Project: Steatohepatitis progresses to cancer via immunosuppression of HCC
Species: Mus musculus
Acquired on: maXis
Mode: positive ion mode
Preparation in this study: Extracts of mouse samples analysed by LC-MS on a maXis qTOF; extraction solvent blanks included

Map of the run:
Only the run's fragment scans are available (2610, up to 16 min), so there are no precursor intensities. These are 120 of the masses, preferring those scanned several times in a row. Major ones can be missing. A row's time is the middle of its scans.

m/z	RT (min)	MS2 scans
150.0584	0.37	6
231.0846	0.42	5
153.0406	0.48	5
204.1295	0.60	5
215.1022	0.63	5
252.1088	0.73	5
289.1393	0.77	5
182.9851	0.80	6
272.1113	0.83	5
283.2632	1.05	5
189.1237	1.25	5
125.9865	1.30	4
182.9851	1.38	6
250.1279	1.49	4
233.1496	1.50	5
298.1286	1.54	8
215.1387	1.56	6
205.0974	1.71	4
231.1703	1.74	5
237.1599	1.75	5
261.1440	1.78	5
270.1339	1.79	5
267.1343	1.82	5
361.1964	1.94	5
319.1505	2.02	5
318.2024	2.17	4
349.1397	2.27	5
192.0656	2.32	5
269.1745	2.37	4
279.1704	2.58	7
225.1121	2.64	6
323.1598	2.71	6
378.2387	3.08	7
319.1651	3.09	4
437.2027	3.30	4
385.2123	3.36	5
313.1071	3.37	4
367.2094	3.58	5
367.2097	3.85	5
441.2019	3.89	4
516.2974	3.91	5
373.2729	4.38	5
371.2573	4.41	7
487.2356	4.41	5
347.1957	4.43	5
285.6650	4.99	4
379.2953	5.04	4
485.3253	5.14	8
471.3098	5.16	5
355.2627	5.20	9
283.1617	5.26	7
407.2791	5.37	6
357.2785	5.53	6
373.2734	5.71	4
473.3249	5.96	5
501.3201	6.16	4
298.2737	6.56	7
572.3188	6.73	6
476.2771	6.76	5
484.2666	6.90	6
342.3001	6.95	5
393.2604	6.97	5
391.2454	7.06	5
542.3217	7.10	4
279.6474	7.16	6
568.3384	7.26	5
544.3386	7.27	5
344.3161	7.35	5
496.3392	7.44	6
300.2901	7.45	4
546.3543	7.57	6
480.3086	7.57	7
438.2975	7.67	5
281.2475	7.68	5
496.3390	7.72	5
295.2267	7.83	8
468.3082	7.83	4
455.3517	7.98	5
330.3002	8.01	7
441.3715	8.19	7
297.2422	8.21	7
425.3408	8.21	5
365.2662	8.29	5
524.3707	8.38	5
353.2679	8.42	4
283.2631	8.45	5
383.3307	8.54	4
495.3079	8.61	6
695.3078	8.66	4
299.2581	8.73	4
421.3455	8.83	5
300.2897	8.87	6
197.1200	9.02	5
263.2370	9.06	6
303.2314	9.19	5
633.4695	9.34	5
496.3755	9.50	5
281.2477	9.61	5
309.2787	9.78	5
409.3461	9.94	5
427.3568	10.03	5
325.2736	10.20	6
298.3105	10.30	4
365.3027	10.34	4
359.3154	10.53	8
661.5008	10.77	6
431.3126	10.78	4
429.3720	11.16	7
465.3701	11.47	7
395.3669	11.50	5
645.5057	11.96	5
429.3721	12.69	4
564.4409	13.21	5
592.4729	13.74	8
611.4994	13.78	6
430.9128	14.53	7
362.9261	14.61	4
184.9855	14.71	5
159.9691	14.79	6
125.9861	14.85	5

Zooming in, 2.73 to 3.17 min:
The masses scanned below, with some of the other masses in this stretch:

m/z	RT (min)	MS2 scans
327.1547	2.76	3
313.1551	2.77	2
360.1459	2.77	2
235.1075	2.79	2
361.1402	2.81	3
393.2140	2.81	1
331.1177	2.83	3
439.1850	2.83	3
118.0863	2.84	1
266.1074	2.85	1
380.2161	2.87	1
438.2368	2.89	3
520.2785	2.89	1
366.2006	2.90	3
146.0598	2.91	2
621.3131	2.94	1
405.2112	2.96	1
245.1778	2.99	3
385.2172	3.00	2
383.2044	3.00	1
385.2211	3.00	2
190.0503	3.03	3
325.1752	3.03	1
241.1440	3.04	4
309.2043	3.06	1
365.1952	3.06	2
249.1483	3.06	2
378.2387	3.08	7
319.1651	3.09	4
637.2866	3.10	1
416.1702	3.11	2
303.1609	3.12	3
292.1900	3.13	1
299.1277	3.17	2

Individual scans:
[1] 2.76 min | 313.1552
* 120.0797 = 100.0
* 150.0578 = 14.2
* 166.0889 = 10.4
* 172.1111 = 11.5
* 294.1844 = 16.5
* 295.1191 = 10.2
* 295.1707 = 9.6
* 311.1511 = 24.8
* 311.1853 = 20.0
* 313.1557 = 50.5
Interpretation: Ion formula C18H21N2O3+; adduct and structure open. This scan alone may not settle the call.

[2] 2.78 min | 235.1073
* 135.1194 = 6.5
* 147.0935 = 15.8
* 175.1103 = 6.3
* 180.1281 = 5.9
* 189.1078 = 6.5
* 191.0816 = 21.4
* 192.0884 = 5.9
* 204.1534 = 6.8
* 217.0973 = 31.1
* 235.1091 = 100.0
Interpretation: Ion C12H15N2O3+, likely [M+H]+ of C12H14N2O3; structure open.

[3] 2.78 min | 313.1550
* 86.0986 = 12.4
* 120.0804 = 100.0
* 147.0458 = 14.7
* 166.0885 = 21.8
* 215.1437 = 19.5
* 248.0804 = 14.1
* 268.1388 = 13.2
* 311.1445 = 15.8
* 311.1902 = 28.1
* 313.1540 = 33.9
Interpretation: Ion formula C18H21N2O3+; adduct and structure open. This scan alone may not settle the call.

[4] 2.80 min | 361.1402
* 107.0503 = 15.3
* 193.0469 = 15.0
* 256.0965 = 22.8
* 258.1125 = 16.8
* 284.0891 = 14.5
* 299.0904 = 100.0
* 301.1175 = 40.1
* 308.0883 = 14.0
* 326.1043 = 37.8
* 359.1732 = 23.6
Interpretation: Best ion formula, uncertain: C18H21N2O6+. This scan alone may not settle the call. Estimated probability 0.82.
Assigned peaks:
m/z 256.0965 C15H14NO3+
m/z 258.1125 C15H16NO3+
m/z 299.0904 C17H15O5+ (loss of CH6N2O)
m/z 301.1175 C16H17N2O4+ (loss of C2H4O2)

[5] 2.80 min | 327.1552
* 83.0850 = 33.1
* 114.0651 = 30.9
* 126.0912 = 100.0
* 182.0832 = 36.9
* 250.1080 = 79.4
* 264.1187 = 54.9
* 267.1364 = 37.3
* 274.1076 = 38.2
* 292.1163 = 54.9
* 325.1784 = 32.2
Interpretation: Best ion formula, uncertain: C15H23N2O6+. This scan alone may not settle the call.

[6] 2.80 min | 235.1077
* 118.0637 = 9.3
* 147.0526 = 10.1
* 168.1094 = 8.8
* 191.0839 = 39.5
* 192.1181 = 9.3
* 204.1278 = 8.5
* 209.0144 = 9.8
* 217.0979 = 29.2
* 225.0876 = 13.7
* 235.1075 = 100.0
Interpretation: Best ion formula, uncertain: C12H15N2O3+.

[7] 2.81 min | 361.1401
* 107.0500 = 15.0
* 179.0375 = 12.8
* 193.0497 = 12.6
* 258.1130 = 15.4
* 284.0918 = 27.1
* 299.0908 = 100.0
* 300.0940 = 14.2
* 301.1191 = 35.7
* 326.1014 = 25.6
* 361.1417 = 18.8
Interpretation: Best ion formula, uncertain: C18H21N2O6+. This scan alone may not settle the call. Estimated probability 0.81.
Assigned peaks:
m/z 107.0500 C7H7O+
m/z 193.0497 C10H9O4+
m/z 258.1130 C15H16NO3+
m/z 284.0918 C16H14NO4+ (loss of C2H7NO2)
m/z 299.0908 C17H15O5+ (loss of CH6N2O)
m/z 301.1191 C16H17N2O4+ (loss of C2H4O2)
m/z 326.1014 C18H16NO5+ (loss of H2O + NH3)
m/z 361.1417 C18H21N2O6+ precursor

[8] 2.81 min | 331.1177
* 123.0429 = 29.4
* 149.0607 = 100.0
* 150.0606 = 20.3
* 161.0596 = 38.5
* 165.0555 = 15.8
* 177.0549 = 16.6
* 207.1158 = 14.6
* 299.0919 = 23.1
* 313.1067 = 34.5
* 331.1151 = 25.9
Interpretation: Ion C18H19O6+, likely [M+H]+ of C18H18O6; structure open.

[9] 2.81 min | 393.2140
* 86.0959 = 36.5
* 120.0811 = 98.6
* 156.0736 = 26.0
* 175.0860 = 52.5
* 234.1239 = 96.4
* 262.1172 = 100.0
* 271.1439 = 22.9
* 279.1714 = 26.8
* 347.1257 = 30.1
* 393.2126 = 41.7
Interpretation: Best ion formula, uncertain: C19H29N4O5+. This scan alone may not settle the call.

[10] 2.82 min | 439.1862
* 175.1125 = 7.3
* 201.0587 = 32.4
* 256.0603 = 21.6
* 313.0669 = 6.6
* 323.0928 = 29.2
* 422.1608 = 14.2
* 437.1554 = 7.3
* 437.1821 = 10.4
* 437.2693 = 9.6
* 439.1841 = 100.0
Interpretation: Best ion formula, uncertain: C24H27N2O6+. This scan alone may not settle the call.

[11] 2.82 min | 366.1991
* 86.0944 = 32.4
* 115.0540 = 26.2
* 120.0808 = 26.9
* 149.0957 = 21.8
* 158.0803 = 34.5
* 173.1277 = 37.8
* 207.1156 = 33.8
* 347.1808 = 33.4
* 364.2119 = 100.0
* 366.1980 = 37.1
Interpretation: Small ions: 149.0957 C10H13O+, 120.0808 C8H10N+, 115.0540 C9H7+. Commonly read as 120.0808 (phenylalanine immonium), though other structures fit.

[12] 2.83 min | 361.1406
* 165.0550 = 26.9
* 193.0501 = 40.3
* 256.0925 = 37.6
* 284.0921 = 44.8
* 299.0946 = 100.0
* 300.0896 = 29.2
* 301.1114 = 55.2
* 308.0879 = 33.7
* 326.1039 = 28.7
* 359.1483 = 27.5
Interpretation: Best ion formula, uncertain: C18H21N2O6+. This scan alone may not settle the call.

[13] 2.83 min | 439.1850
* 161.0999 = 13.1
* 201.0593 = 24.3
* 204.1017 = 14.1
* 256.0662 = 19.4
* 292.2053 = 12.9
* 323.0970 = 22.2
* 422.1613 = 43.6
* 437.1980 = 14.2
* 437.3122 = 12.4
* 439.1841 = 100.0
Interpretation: Best ion formula, uncertain: C24H27N2O6+. This scan alone may not settle the call.

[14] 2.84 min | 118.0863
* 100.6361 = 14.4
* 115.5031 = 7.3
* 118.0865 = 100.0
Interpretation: Ion formula C5H12NO2+; adduct and structure open. This scan alone may not settle the call.

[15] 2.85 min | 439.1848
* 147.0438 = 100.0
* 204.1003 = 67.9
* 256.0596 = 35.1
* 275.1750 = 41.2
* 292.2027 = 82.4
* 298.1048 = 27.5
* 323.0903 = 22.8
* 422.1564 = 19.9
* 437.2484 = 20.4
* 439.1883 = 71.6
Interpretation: Best ion formula, uncertain: C24H27N2O6+. This scan alone may not settle the call.

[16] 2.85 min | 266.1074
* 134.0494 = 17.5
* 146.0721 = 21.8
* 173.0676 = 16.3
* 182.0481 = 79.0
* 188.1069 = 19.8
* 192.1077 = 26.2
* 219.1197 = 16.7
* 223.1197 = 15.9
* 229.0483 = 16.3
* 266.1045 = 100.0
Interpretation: Losses from the precursor: C2H2O3 to 192.1077.

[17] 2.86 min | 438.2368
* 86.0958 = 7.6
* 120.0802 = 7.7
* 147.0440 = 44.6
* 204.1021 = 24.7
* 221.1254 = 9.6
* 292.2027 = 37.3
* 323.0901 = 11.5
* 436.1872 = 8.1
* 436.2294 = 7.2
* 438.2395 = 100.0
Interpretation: [M+H]+ of C25H31N3O4; probably Dicoumaroyl Spermidine, O=C(C=Cc1ccc(O)cc1)NCCCCNCCCNC(=O)C=Cc1ccc(O)cc1 or a near isomer. This scan alone may not settle the call. Estimated probability 0.72.
Assigned peaks:
m/z 86.0958 C5H12N+
m/z 120.0802 C8H10N+
m/z 147.0440 C9H7O2+
m/z 204.1021 C12H14NO2+
m/z 292.2027 C16H26N3O2+
m/z 438.2395 C25H32N3O4+ precursor
Possible structures for C25H31N3O4 [M+H]+ (probability):
Dicoumaroyl Spermidine, O=C(C=Cc1ccc(O)cc1)NCCCCNCCCNC(=O)C=Cc1ccc(O)cc1 (0.42)
O=C1CC(c2ccc(O)cc2)NCCCN(C(=O)C=Cc2ccc(O)cc2)CCCCN1 (0.11)
not listed (0.47)

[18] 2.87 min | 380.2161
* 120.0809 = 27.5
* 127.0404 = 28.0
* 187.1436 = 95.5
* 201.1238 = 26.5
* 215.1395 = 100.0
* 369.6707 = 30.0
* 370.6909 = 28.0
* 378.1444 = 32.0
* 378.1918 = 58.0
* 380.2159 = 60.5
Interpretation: Best ion formula, uncertain: C19H30N3O5+. This scan alone may not settle the call.

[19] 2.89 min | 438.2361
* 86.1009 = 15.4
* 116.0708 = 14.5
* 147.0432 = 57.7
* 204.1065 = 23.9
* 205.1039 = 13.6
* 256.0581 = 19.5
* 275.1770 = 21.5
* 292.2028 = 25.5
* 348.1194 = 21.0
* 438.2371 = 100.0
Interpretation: Small ions: 116.0708 C5H10NO2+.

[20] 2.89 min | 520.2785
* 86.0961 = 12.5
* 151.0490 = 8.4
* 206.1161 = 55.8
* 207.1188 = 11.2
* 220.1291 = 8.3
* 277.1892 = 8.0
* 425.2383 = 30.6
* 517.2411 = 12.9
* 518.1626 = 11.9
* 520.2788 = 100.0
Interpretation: Small ions: 86.0961 C5H12N+. Commonly read as 86.0961 (leucine or isoleucine immonium), though other structures fit.

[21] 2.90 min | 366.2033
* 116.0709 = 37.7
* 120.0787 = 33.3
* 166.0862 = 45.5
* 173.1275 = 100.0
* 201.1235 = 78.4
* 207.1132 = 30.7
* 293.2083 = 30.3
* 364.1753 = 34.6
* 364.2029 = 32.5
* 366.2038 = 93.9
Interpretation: Ion formula C18H28N3O5+; adduct and structure open. This scan alone may not settle the call.

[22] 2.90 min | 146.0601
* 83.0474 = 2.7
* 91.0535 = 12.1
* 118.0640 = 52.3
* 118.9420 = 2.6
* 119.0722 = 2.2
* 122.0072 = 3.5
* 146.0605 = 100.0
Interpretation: Ion formula C9H8NO+; adduct and structure open. This scan alone may not settle the call.

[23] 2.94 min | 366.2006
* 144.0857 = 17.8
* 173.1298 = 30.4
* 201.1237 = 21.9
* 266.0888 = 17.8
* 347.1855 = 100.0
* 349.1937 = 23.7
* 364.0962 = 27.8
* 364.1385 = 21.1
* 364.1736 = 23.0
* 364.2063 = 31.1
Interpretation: Best ion formula, uncertain: C18H28N3O5+. This scan alone may not settle the call.

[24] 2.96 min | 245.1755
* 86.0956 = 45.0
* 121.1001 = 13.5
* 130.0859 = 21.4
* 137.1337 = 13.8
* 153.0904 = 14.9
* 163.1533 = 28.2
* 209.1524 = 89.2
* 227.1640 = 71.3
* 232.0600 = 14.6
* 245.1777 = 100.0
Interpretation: Losses from the precursor: H2O to 227.1640.

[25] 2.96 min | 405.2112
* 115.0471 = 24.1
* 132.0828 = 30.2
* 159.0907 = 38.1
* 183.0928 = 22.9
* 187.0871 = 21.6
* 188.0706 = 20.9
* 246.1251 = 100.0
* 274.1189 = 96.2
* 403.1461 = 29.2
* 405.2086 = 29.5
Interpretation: Not annotated.

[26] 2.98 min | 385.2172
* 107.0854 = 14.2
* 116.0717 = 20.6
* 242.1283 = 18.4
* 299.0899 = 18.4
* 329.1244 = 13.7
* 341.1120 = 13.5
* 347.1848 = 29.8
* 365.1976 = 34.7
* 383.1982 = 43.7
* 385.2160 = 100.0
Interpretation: Small ions: 107.0854 C8H11+.

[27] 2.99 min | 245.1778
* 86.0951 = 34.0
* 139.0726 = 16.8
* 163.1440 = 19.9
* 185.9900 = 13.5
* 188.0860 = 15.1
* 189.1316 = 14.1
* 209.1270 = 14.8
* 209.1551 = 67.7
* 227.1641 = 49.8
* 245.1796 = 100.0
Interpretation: No annotation.

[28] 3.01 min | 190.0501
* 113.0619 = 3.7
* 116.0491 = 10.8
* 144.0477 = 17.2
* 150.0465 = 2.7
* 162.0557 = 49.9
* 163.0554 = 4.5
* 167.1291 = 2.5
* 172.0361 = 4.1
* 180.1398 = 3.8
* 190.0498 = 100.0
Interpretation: Ion C10H8NO3+, likely [M+H]+ of C10H7NO3; structure open. This scan alone may not settle the call. Estimated probability 0.85.
Assigned peaks:
m/z 116.0491 C8H6N+ (loss of C2H2O3)
m/z 162.0557 C9H8NO2+ (loss of CO)
m/z 190.0498 C10H8NO3+ precursor
Possible structures for C10H7NO3 [M+H]+ (probability):
Kynurenic acid, O=C(O)c1cc(=O)c2ccccc2[nH]1 (0.47)
8-hydroxy-2-quinolinecarboxylic acid, O=C(O)c1ccc2cccc(O)c2n1 (0.09)
not listed (0.44)

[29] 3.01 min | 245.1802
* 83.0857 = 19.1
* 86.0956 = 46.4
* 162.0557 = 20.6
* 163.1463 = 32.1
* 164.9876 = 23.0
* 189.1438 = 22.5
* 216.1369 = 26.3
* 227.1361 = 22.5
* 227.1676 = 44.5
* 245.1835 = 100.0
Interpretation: Not annotated.

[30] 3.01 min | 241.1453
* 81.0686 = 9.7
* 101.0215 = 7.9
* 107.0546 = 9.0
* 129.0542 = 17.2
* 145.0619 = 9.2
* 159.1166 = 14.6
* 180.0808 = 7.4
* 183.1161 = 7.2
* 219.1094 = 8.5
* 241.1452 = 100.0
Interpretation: No confident match or formula.

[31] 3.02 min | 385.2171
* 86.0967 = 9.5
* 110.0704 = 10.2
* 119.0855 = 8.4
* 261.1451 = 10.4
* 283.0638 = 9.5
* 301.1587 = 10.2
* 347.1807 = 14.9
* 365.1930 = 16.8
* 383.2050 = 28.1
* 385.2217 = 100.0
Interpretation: Small ions: 119.0855 C9H11+, 86.0967 C5H12N+. Commonly read as 86.0967 (leucine or isoleucine immonium), though other structures fit.

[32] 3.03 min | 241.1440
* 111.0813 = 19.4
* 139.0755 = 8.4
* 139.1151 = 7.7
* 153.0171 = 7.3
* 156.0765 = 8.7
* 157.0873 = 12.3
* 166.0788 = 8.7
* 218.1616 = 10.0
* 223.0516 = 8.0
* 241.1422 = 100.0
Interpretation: Best ion formula, uncertain: C13H21O4+. This scan alone may not settle the call.

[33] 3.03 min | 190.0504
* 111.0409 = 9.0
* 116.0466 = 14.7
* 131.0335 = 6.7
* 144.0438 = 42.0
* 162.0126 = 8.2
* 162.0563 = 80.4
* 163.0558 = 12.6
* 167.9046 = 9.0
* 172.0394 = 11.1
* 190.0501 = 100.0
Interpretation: Ion formula C10H8NO3+; adduct and structure open. This scan alone may not settle the call.

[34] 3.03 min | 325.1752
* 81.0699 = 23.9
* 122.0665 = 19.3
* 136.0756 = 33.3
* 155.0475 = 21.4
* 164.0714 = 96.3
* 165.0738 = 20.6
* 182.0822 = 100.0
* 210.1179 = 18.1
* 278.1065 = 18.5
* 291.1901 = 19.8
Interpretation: Best ion formula, uncertain: C16H25N2O5+. This ion alone may not settle the call.

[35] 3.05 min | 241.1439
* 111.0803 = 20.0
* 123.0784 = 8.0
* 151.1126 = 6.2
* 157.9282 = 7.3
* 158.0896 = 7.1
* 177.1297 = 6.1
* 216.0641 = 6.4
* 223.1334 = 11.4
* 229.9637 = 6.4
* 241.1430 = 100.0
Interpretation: Best ion formula, uncertain: C13H21O4+. This scan alone may not settle the call.

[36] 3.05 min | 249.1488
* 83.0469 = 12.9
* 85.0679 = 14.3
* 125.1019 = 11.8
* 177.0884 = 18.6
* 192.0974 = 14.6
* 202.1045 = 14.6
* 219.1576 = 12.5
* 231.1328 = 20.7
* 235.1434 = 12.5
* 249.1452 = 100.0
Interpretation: Unknown.

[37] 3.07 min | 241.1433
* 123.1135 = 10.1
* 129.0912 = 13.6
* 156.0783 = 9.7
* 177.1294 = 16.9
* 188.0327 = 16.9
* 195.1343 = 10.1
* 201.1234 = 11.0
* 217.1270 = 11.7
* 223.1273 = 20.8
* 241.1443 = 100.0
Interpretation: Ion formula C13H21O4+; adduct and structure open. This scan alone may not settle the call.

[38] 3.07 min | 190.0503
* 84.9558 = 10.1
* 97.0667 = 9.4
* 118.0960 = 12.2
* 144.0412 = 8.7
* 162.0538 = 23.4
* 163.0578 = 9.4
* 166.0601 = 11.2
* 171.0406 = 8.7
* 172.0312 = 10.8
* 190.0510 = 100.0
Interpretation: Ion formula C10H8NO3+; adduct and structure open. This scan alone may not settle the call.

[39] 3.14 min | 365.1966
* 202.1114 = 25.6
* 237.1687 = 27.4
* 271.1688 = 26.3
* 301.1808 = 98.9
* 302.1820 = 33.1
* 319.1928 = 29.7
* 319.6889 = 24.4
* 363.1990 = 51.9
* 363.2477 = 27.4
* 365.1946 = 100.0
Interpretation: Ion formula C20H29O6+; adduct and structure open. This scan alone may not settle the call. Much of the strong signal is not assigned to this ion.

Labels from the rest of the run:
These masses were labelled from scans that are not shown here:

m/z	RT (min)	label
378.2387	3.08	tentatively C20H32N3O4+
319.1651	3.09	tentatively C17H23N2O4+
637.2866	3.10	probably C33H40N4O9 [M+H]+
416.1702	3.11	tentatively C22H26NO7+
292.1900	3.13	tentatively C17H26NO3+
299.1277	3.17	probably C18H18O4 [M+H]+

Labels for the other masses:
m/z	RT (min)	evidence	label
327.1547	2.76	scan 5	tentatively C15H23N2O6+
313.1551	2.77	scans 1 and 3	probably C18H21N2O3+
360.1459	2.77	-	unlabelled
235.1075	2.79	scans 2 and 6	probably C12H14N2O3 [M+H]+
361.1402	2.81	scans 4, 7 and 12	tentatively C18H21N2O6+
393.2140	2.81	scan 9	tentatively C19H29N4O5+
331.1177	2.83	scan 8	probably C18H18O6 [M+H]+
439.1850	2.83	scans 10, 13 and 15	tentatively C24H27N2O6+
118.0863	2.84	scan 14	probably C5H12NO2+
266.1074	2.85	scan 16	unlabelled
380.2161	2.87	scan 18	tentatively C19H30N3O5+
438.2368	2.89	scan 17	likely Dicoumaroyl Spermidine or an isomer, C25H31N3O4 [M+H]+
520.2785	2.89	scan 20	unlabelled
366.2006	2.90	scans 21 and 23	probably C18H28N3O5+
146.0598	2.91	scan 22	probably C9H8NO+
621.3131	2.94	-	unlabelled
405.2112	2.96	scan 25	unlabelled
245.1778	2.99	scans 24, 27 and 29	unlabelled
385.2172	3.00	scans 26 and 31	unlabelled
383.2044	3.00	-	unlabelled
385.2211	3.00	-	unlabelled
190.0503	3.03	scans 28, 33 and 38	probably C10H7NO3 [M+H]+
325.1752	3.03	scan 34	tentatively C16H25N2O5+
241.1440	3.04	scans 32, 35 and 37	tentatively C13H21O4+
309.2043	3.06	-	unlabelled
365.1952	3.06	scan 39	probably C20H29O6+ (the spectrum may be mixed)
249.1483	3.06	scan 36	unlabelled
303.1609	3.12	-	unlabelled